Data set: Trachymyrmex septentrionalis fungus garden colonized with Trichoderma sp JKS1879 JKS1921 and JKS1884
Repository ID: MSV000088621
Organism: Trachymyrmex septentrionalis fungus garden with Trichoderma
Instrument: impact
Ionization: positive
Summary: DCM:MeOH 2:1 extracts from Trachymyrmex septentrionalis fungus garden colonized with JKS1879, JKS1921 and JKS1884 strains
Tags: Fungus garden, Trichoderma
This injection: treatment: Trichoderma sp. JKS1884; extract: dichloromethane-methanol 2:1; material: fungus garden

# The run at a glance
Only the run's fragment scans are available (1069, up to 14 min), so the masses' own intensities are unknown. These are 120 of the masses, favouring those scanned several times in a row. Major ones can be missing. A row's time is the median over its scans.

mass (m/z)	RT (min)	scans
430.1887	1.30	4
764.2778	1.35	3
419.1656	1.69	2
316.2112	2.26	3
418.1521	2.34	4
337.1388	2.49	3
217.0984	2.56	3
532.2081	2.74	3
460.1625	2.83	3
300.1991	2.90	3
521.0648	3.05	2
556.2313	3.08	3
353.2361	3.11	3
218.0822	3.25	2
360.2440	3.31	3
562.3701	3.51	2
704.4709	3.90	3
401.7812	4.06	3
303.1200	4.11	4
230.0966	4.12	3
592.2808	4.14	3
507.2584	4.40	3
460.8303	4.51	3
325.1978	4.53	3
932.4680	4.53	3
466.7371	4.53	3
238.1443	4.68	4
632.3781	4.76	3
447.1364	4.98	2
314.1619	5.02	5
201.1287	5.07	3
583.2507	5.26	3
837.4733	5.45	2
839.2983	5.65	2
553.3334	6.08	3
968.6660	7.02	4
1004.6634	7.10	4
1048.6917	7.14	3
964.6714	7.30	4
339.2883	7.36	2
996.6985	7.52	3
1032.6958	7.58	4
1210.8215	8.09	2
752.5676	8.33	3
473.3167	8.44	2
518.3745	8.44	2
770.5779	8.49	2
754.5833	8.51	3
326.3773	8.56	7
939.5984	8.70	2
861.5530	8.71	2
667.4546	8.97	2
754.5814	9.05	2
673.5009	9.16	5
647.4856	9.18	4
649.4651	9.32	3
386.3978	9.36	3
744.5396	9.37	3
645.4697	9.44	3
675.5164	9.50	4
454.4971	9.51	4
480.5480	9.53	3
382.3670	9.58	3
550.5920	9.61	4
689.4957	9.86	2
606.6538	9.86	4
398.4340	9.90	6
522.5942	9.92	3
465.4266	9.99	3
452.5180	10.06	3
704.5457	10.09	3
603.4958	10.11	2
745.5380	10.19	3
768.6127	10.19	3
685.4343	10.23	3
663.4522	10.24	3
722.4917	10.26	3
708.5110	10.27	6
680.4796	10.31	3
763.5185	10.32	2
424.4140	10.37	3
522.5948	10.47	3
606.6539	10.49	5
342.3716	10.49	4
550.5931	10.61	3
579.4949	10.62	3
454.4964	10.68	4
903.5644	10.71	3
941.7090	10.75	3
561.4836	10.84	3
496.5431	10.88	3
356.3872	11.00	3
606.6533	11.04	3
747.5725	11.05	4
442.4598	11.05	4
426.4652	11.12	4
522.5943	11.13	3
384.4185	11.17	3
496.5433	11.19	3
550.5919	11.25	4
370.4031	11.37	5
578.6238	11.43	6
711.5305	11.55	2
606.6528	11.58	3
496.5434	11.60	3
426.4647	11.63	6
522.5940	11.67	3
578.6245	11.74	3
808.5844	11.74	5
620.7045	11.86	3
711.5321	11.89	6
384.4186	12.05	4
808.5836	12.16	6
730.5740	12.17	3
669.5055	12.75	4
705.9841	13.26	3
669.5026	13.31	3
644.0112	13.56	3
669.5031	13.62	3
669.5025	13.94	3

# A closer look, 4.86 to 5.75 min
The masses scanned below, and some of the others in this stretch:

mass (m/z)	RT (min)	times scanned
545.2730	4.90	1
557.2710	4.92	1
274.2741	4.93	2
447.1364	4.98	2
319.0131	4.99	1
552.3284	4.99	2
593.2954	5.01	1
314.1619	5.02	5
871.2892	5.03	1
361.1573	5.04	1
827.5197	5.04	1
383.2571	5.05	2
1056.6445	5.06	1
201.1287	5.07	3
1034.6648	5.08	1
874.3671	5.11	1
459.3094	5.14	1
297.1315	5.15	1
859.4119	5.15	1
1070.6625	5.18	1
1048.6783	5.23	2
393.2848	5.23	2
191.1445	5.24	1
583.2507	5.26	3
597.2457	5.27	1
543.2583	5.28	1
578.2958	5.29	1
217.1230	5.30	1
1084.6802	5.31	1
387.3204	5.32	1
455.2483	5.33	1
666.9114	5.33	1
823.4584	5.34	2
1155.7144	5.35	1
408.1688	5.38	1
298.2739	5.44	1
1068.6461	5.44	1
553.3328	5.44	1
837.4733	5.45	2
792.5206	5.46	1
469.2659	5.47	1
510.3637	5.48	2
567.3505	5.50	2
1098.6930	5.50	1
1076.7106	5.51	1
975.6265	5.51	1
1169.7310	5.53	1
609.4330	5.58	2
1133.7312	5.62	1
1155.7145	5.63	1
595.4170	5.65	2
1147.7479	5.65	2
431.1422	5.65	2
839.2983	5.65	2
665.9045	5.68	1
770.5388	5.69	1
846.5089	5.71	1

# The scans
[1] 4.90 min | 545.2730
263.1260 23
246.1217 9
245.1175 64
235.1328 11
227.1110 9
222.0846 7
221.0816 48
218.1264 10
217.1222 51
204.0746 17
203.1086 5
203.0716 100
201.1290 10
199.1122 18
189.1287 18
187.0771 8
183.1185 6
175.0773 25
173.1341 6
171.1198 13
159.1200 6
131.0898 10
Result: Ion C30H41O9+, likely [M+H]+ of C30H40O9; structure open. Estimated probability 0.83.
Annotated peaks:
  m/z 173.1341 C13H17+
  m/z 175.0773 C11H11O2+
  m/z 183.1185 C14H15+
  m/z 187.0771 C12H11O2+
  m/z 189.1287 C13H17O+
  m/z 199.1122 C14H15O+
  m/z 201.1290 C14H17O+
  m/z 203.0716 C12H11O3+
  m/z 203.1086 C13H15O2+
  m/z 217.1222 C14H17O2+
  m/z 221.0816 C12H13O4+
  m/z 235.1328 C14H19O3+
  m/z 245.1175 C15H17O3+

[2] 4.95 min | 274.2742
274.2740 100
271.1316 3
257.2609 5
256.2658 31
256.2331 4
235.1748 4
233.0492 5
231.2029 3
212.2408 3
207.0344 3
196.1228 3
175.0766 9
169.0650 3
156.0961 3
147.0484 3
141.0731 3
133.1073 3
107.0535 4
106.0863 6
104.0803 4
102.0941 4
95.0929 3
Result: The ion is C16H36NO2+.

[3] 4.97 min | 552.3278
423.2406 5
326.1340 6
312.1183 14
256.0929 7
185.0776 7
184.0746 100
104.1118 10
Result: A weak lead: LPC 18:2;O2, C26H50NO9P, [M+H]+. This scan alone may not settle the call. Estimated probability 0.70.
Annotated peaks:
  m/z 184.0746 C5H15NO4P+

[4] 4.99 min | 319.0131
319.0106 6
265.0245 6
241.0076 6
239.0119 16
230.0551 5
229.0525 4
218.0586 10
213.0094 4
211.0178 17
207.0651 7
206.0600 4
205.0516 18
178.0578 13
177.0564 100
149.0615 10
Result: Ion C13H13Cl2O5+, likely [M+H]+ of C13H12Cl2O5; structure open. Estimated probability 0.99.
Annotated peaks:
  m/z 149.0615 C9H9O2+
  m/z 177.0564 C10H9O3+
  m/z 205.0516 C11H9O4+
  m/z 207.0651 C11H11O4+
  m/z 211.0178 C10H8ClO3+
  m/z 239.0119 C11H8ClO4+
Candidates for C13H12Cl2O5 [M+H]+, with the chance of each:
  Dichlorodiaportin, COc1cc(O)c2c(=O)oc(CC(O)C(Cl)Cl)cc2c1, p=0.29
  none of these, p=0.71

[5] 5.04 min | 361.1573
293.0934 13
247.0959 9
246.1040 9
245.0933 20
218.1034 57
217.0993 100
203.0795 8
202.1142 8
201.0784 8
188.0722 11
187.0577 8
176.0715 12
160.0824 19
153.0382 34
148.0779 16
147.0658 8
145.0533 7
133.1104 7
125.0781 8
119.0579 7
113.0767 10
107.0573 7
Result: Likely Fusaperazine E, CSC1C(=O)N(C)C(=Cc2ccc(OCC=C(C)C)cc2)C(=O)N1C or a close isomer (C19H24N2O3S, [M+H]+). Estimated probability 0.85. Class: Carboxylic acids and derivatives.
Annotated peaks:
  m/z 153.0382 C8H9OS+
  m/z 176.0715 C10H10NO2+
  m/z 187.0577 C12H11S+
  m/z 188.0722 C11H10NO2+
  m/z 217.0993 C12H13N2O2+
  m/z 245.0933 C13H13N2O3+
Candidates for C19H24N2O3S [M+H]+, with the chance of each:
  Fusaperazine E, CSC1C(=O)N(C)C(=Cc2ccc(OCC=C(C)C)cc2)C(=O)N1C, p=0.39
  none of these, p=0.61

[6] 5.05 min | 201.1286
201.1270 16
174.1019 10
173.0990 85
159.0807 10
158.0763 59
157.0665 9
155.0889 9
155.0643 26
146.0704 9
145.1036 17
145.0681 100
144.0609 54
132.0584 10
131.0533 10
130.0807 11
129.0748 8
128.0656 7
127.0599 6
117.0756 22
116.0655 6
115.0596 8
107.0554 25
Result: Tentative composition C14H17O+. This ion alone may not settle the call. Some main peaks are unassigned, so the spectrum may be mixed.

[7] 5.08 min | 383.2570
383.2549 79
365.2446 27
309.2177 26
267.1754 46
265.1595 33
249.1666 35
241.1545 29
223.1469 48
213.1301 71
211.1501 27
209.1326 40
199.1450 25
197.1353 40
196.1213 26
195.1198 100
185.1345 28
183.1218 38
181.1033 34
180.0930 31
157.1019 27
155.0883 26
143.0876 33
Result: Fragments with one fitting formula: 157.1019 C12H13+, 143.0876 C11H11+.

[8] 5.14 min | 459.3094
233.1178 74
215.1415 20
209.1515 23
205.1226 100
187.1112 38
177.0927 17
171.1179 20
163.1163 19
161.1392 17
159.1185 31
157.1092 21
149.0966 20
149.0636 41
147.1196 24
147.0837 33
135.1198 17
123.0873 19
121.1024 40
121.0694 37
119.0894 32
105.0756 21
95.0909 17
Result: Tentative composition C28H43O5+.

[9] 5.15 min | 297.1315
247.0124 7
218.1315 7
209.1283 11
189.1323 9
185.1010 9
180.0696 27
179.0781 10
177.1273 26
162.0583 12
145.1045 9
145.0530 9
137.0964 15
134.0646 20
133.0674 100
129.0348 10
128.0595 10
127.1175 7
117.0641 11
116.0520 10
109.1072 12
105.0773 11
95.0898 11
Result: Tentative composition C15H21O6+. This scan alone may not settle the call. Some main peaks are unassigned, so the spectrum may be mixed.

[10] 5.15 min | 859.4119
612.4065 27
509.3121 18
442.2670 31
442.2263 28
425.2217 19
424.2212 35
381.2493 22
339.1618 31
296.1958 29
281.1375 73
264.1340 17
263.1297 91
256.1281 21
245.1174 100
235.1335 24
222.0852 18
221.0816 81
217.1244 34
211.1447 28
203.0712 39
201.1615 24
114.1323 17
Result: Ion C45H63O16+, likely [M+H]+ of C45H62O16; structure open. Estimated probability 0.71.
Annotated peaks:
  m/z 203.0712 C12H11O3+
  m/z 217.1244 C14H17O2+
  m/z 221.0816 C12H13O4+
  m/z 235.1335 C14H19O3+
  m/z 245.1174 C15H17O3+
  m/z 263.1297 C15H19O4+
  m/z 339.1618 C21H23O4+
  m/z 381.2493 C18H37O8+
  m/z 424.2212 C33H28+•
  m/z 425.2217 C22H33O8+
  m/z 442.2670 C34H34+•
  m/z 509.3121 C28H45O8+
Candidates for C45H62O16 [M+H]+, with the chance of each:
  Trivirensol C, CC(C)C1CCC(O)(COC(=O)C2=CC3C(C(C)C)CCC(O)(COC(=O)C(=CC4C(C(C)C)CCC5(O)COC(=O)C45)CO)C3C(=O)OC2)C2C(=O)OCC(C(=O)O)=CC12, p=0.20
  Trivirensol A, CC(C)C1CCC2=C(C(=O)OC2)C1C=C(CO)C(=O)OCC1(O)CCC(C(C)C)C(C=C(CO)C(=O)OCC2(O)CCC(C(C)C)C3C=C(C(=O)O)COC(=O)C32)C1C(=O)O, p=0.18
  CC(C)C1CCC2=C(C(=O)OC2)C1C=C(CO)C(=O)OCC1(O)CCC(C(C)C)C2C=C(C(=O)OCC3(O)CCC(C(C)C)C(C=C(CO)C(=O)O)C3C(=O)O)COC(=O)C21 (in silico), p=0.03
  none of these, p=0.59

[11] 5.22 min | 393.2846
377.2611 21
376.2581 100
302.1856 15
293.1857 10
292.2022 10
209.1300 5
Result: The ion is C21H37N4O3+.

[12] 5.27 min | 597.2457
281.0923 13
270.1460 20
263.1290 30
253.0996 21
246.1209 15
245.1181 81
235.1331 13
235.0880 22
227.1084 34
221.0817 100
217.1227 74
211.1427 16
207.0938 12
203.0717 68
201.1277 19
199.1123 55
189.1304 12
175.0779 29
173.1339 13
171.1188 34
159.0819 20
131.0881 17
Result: Tentative composition C30H42ClO10+. Estimated probability 0.61.
Annotated peaks:
  m/z 159.0819 C11H11O+
  m/z 171.1188 C13H15+
  m/z 173.1339 C13H17+
  m/z 199.1123 C14H15O+
  m/z 201.1277 C14H17O+
  m/z 203.0717 C12H11O3+
  m/z 207.0938 C13H16Cl+
  m/z 217.1227 C14H17O2+
  m/z 221.0817 C12H13O4+
  m/z 227.1084 C15H15O2+
  m/z 235.0880 C14H16ClO+
  m/z 235.1331 C14H19O3+
  m/z 245.1181 C15H17O3+
  m/z 253.0996 C14H18ClO2+
  m/z 263.1290 C15H19O4+
  m/z 270.1460 C14H22O5+•
Candidates for C30H41ClO10 [M+H]+, with the chance of each:
  Rhinomilisin A, CC(C)C1CCC(O)(CCl)C2C(=O)OCC(C(=O)OCC3(O)CCC(C(C)C)C4C=C(C(=O)O)COC(=O)C43)=CC12, p=0.18
  none of these, p=0.82

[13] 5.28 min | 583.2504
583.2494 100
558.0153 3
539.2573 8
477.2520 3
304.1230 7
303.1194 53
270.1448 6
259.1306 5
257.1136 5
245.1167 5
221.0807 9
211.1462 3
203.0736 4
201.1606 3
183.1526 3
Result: The ion is C30H40NaO10+. Estimated probability 0.99.
Annotated peaks:
  m/z 259.1306 C14H20NaO3+
  m/z 303.1194 C24H15+
  m/z 583.2494 C30H40NaO10+ precursor

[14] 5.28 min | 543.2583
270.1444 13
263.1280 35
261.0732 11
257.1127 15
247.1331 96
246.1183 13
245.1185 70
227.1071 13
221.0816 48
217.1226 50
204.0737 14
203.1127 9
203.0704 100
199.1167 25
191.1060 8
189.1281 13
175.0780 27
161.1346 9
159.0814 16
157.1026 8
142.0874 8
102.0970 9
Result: Tentative composition C30H39O9+. Estimated probability 0.58.
Annotated peaks:
  m/z 157.1026 C12H13+
  m/z 159.0814 C11H11O+
  m/z 161.1346 C12H17+
  m/z 189.1281 C13H17O+
  m/z 203.0704 C12H11O3+
  m/z 217.1226 C14H17O2+
  m/z 221.0816 C12H13O4+
  m/z 227.1071 C15H15O2+
  m/z 245.1185 C15H17O3+
  m/z 247.1331 C15H19O3+
  m/z 263.1280 C15H19O4+
Candidates for C30H40O10 [M+H-H2O]+, with the chance of each:
  aspergilloid A, CC(C)C1CCC2=C(C(=O)OC2)C1C=C(CO)C(=O)OCC1(O)CCC(C(C)C)C2C=C(C(=O)O)COC(=O)C21, p=0.10
  none of these, p=0.90

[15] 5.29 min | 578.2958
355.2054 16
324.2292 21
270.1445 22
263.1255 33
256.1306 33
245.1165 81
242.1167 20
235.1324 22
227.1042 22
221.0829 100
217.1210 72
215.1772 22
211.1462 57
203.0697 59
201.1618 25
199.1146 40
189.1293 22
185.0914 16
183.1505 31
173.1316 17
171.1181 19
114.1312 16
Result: Tentative composition C30H44NO10+. This ion alone may not settle the call.

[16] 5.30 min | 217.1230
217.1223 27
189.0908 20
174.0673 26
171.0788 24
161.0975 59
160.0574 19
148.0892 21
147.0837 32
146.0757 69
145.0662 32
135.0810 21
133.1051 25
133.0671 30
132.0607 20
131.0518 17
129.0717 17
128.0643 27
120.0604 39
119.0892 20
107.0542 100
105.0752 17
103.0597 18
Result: Tentative composition C14H17O2+. This scan alone may not settle the call. Some main peaks are unassigned, so the spectrum may be mixed.

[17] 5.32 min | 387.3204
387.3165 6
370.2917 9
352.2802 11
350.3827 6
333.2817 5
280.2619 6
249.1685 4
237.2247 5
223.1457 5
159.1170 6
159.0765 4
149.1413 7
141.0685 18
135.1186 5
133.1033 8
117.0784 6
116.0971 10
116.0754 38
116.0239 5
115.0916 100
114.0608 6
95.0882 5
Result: Tentative composition C21H43N2O4+. Some main peaks are unassigned, so the spectrum may be mixed.

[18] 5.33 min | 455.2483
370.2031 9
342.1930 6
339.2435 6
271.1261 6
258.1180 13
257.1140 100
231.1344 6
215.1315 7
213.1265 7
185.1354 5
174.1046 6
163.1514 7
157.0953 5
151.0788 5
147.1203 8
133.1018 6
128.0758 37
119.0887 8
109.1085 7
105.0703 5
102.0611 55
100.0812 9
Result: Fragments with one fitting formula: 133.1018 C10H13+, 105.0703 C8H9+.

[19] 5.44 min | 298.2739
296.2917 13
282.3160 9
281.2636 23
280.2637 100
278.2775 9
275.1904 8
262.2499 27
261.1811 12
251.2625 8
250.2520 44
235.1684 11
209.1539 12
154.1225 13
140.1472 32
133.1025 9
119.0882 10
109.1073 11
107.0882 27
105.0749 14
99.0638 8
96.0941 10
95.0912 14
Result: The ion is C18H36NO2+.

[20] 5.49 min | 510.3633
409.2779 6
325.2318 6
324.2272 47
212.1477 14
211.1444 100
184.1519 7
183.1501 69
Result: Tentative composition C26H48N5O5+. Estimated probability 0.76.
Annotated peaks:
  m/z 183.1501 C10H19N2O+
  m/z 211.1444 C11H19N2O2+
  m/z 324.2272 C12H30N5O5+

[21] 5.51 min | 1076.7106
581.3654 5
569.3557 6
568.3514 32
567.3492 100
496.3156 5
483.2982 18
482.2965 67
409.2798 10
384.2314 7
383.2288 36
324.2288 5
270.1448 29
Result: Tentative composition C53H94N11O12+.

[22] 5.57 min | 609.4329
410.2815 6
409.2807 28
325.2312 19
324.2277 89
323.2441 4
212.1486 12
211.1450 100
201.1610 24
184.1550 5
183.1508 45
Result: Ion C31H57N6O6+, likely [M+H]+ of C31H56N6O6; structure open. Estimated probability 0.82.
Annotated peaks:
  m/z 183.1508 C10H19N2O+
  m/z 201.1610 C10H21N2O2+
  m/z 211.1450 C11H19N2O2+
Candidates for C31H56N6O6 [M+H]+, with the chance of each:
  CCC(C)C(NC(=O)C1CCCN1)C(=O)NC(CC(C)C)C(=O)NC(C)(C)C(=O)N1CCCC1C(=O)NC(CO)C(C)C, p=0.13
  none of these, p=0.87

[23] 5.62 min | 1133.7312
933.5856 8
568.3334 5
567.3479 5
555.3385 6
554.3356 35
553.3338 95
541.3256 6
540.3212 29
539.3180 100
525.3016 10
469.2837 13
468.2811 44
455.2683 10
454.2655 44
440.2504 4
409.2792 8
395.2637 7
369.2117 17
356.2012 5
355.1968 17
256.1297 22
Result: Ion C55H97N12O13+, likely [M+H]+ of C55H96N12O13; structure open. Some main peaks are unassigned, so the spectrum may be mixed.

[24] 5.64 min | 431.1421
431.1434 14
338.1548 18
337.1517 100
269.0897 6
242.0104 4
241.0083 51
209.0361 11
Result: Tentative composition C20H28N2NaO3S2+.

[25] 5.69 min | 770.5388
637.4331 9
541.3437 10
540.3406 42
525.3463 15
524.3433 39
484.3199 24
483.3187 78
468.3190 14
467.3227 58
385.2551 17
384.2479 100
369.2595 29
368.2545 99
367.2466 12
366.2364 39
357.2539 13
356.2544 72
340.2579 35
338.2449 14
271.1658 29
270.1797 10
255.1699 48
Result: Tentative composition C38H72N7O9+. This scan alone may not settle the call. Estimated probability 0.72.
Annotated peaks:
  m/z 270.1797 C8H24N5O5+
  m/z 271.1658 C13H23N2O4+
  m/z 338.2449 C18H32N3O3+
  m/z 340.2579 C13H34N5O5+
  m/z 366.2364 C14H32N5O6+

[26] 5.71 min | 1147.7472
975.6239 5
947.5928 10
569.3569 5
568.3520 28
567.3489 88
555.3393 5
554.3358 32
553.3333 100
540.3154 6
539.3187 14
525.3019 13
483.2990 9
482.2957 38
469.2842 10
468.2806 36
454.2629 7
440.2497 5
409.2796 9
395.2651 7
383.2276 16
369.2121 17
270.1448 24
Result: Ion C56H99N12O13+, likely [M+H]+ of C56H98N12O13; structure open. Some main peaks are unassigned, so the spectrum may be mixed.

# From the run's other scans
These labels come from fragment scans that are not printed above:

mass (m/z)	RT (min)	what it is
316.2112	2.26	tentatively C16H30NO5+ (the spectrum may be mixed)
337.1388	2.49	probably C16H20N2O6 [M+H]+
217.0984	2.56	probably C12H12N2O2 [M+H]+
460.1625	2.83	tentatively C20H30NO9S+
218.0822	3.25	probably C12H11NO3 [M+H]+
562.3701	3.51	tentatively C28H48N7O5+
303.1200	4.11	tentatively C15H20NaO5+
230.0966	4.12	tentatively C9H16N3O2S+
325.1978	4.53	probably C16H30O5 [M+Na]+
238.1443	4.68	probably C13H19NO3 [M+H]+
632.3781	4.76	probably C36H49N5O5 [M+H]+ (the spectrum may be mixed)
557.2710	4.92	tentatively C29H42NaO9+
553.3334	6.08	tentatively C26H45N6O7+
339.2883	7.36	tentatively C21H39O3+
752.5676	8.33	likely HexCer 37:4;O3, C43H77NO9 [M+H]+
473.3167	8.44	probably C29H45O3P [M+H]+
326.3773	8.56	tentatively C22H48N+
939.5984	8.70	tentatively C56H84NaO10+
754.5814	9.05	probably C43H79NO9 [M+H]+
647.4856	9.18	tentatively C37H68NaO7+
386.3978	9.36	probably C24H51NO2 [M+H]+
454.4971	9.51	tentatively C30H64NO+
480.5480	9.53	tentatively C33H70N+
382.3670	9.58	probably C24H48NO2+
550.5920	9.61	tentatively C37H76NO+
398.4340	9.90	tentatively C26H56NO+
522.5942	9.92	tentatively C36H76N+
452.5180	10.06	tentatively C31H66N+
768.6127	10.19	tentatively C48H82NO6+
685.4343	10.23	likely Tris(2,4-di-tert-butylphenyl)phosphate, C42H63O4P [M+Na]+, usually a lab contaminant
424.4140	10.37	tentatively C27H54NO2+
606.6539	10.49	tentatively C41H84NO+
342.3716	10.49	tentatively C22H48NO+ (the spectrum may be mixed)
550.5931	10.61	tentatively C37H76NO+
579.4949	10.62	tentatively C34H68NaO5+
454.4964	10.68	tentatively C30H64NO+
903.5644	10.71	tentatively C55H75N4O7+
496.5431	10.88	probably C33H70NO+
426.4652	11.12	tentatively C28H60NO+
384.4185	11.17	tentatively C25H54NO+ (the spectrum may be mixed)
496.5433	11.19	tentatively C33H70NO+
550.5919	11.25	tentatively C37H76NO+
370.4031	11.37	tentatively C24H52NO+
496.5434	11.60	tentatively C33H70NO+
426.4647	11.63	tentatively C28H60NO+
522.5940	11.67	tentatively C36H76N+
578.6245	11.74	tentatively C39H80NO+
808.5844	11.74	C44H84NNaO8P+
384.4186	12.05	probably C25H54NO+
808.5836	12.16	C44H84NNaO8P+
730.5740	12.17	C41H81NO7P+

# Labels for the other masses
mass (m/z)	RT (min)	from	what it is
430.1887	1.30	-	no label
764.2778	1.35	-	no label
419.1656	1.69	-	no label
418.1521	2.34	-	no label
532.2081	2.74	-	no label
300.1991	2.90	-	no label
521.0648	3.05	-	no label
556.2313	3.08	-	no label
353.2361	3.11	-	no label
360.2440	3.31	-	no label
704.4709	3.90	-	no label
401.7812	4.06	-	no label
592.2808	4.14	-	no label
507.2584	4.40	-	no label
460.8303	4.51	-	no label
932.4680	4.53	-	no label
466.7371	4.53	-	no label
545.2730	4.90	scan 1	probably C30H40O9 [M+H]+
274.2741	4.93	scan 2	probably C16H36NO2+
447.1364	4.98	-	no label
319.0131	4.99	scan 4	probably C13H12Cl2O5 [M+H]+
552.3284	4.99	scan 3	tentatively LPC 18:2;O2, C26H50NO9P [M+H]+
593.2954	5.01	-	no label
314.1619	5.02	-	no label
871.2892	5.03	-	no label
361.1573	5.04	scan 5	likely Fusaperazine E or an isomer, C19H24N2O3S [M+H]+
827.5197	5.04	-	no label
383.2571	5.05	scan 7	no label
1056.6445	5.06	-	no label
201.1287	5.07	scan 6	tentatively C14H17O+ (the spectrum may be mixed)
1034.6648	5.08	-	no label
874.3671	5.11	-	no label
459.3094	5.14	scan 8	tentatively C28H43O5+
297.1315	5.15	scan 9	tentatively C15H21O6+ (the spectrum may be mixed)
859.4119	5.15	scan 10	probably C45H62O16 [M+H]+
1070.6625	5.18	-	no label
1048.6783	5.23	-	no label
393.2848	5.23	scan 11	probably C21H37N4O3+
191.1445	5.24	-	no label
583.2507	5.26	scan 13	C30H40NaO10+
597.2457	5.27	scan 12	tentatively C30H42ClO10+
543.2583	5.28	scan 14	tentatively C30H39O9+
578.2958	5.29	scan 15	tentatively C30H44NO10+
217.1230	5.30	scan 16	tentatively C14H17O2+ (the spectrum may be mixed)
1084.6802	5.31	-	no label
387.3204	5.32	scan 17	tentatively C21H43N2O4+ (the spectrum may be mixed)
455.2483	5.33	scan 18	no label
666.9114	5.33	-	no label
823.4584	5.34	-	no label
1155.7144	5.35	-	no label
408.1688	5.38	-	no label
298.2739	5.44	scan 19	probably C18H36NO2+
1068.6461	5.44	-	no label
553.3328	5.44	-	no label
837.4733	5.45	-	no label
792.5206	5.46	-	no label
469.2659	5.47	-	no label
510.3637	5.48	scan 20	tentatively C26H48N5O5+
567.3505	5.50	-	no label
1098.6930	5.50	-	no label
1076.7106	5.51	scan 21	tentatively C53H94N11O12+
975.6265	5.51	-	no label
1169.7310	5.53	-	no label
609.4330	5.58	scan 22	probably C31H56N6O6 [M+H]+
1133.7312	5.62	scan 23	probably C55H96N12O13 [M+H]+ (the spectrum may be mixed)
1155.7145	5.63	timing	probably [M+Na]+ of the molecule that gives 1133.7312 (C55H96N12O13)
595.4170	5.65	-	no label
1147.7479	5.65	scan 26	probably C56H98N12O13 [M+H]+ (the spectrum may be mixed)
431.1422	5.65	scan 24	tentatively C20H28N2NaO3S2+
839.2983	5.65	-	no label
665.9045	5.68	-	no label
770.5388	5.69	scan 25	tentatively C38H72N7O9+
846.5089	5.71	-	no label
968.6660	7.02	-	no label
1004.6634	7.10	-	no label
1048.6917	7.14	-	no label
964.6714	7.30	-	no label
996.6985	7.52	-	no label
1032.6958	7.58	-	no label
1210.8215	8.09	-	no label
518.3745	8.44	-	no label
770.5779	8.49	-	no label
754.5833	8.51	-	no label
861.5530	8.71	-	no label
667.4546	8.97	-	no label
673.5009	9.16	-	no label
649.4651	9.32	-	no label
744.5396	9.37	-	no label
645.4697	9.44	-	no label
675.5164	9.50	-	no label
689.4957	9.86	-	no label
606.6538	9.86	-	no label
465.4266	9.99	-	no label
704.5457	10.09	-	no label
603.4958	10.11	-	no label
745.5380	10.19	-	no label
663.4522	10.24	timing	probably [M+H]+ of the molecule that gives 685.4343 (likely Tris(2,4-di-tert-butylphenyl)phosphate), usually a lab contaminant
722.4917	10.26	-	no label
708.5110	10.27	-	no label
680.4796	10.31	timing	probably [M+NH4]+ of the molecule that gives 685.4343 (likely Tris(2,4-di-tert-butylphenyl)phosphate), usually a lab contaminant
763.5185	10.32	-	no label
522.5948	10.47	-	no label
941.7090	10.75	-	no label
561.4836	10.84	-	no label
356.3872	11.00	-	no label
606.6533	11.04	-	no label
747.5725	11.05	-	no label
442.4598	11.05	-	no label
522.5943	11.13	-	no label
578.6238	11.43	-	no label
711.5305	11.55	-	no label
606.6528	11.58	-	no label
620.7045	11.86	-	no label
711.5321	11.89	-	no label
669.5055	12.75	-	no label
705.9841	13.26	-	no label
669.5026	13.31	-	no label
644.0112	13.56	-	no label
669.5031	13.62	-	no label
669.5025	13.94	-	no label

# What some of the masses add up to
- At 5.62 min, 2 masses probably come from one molecule, C55H96N12O13: 1133.7312 [M+H]+ and 1155.7145 [M+Na]+.
- At 10.23 min, 3 masses probably come from one molecule, likely Tris(2,4-di-tert-butylphenyl)phosphate (C42H63O4P), usually a lab contaminant: 685.4343 [M+Na]+, 663.4522 [M+H]+ and 680.4796 [M+NH4]+.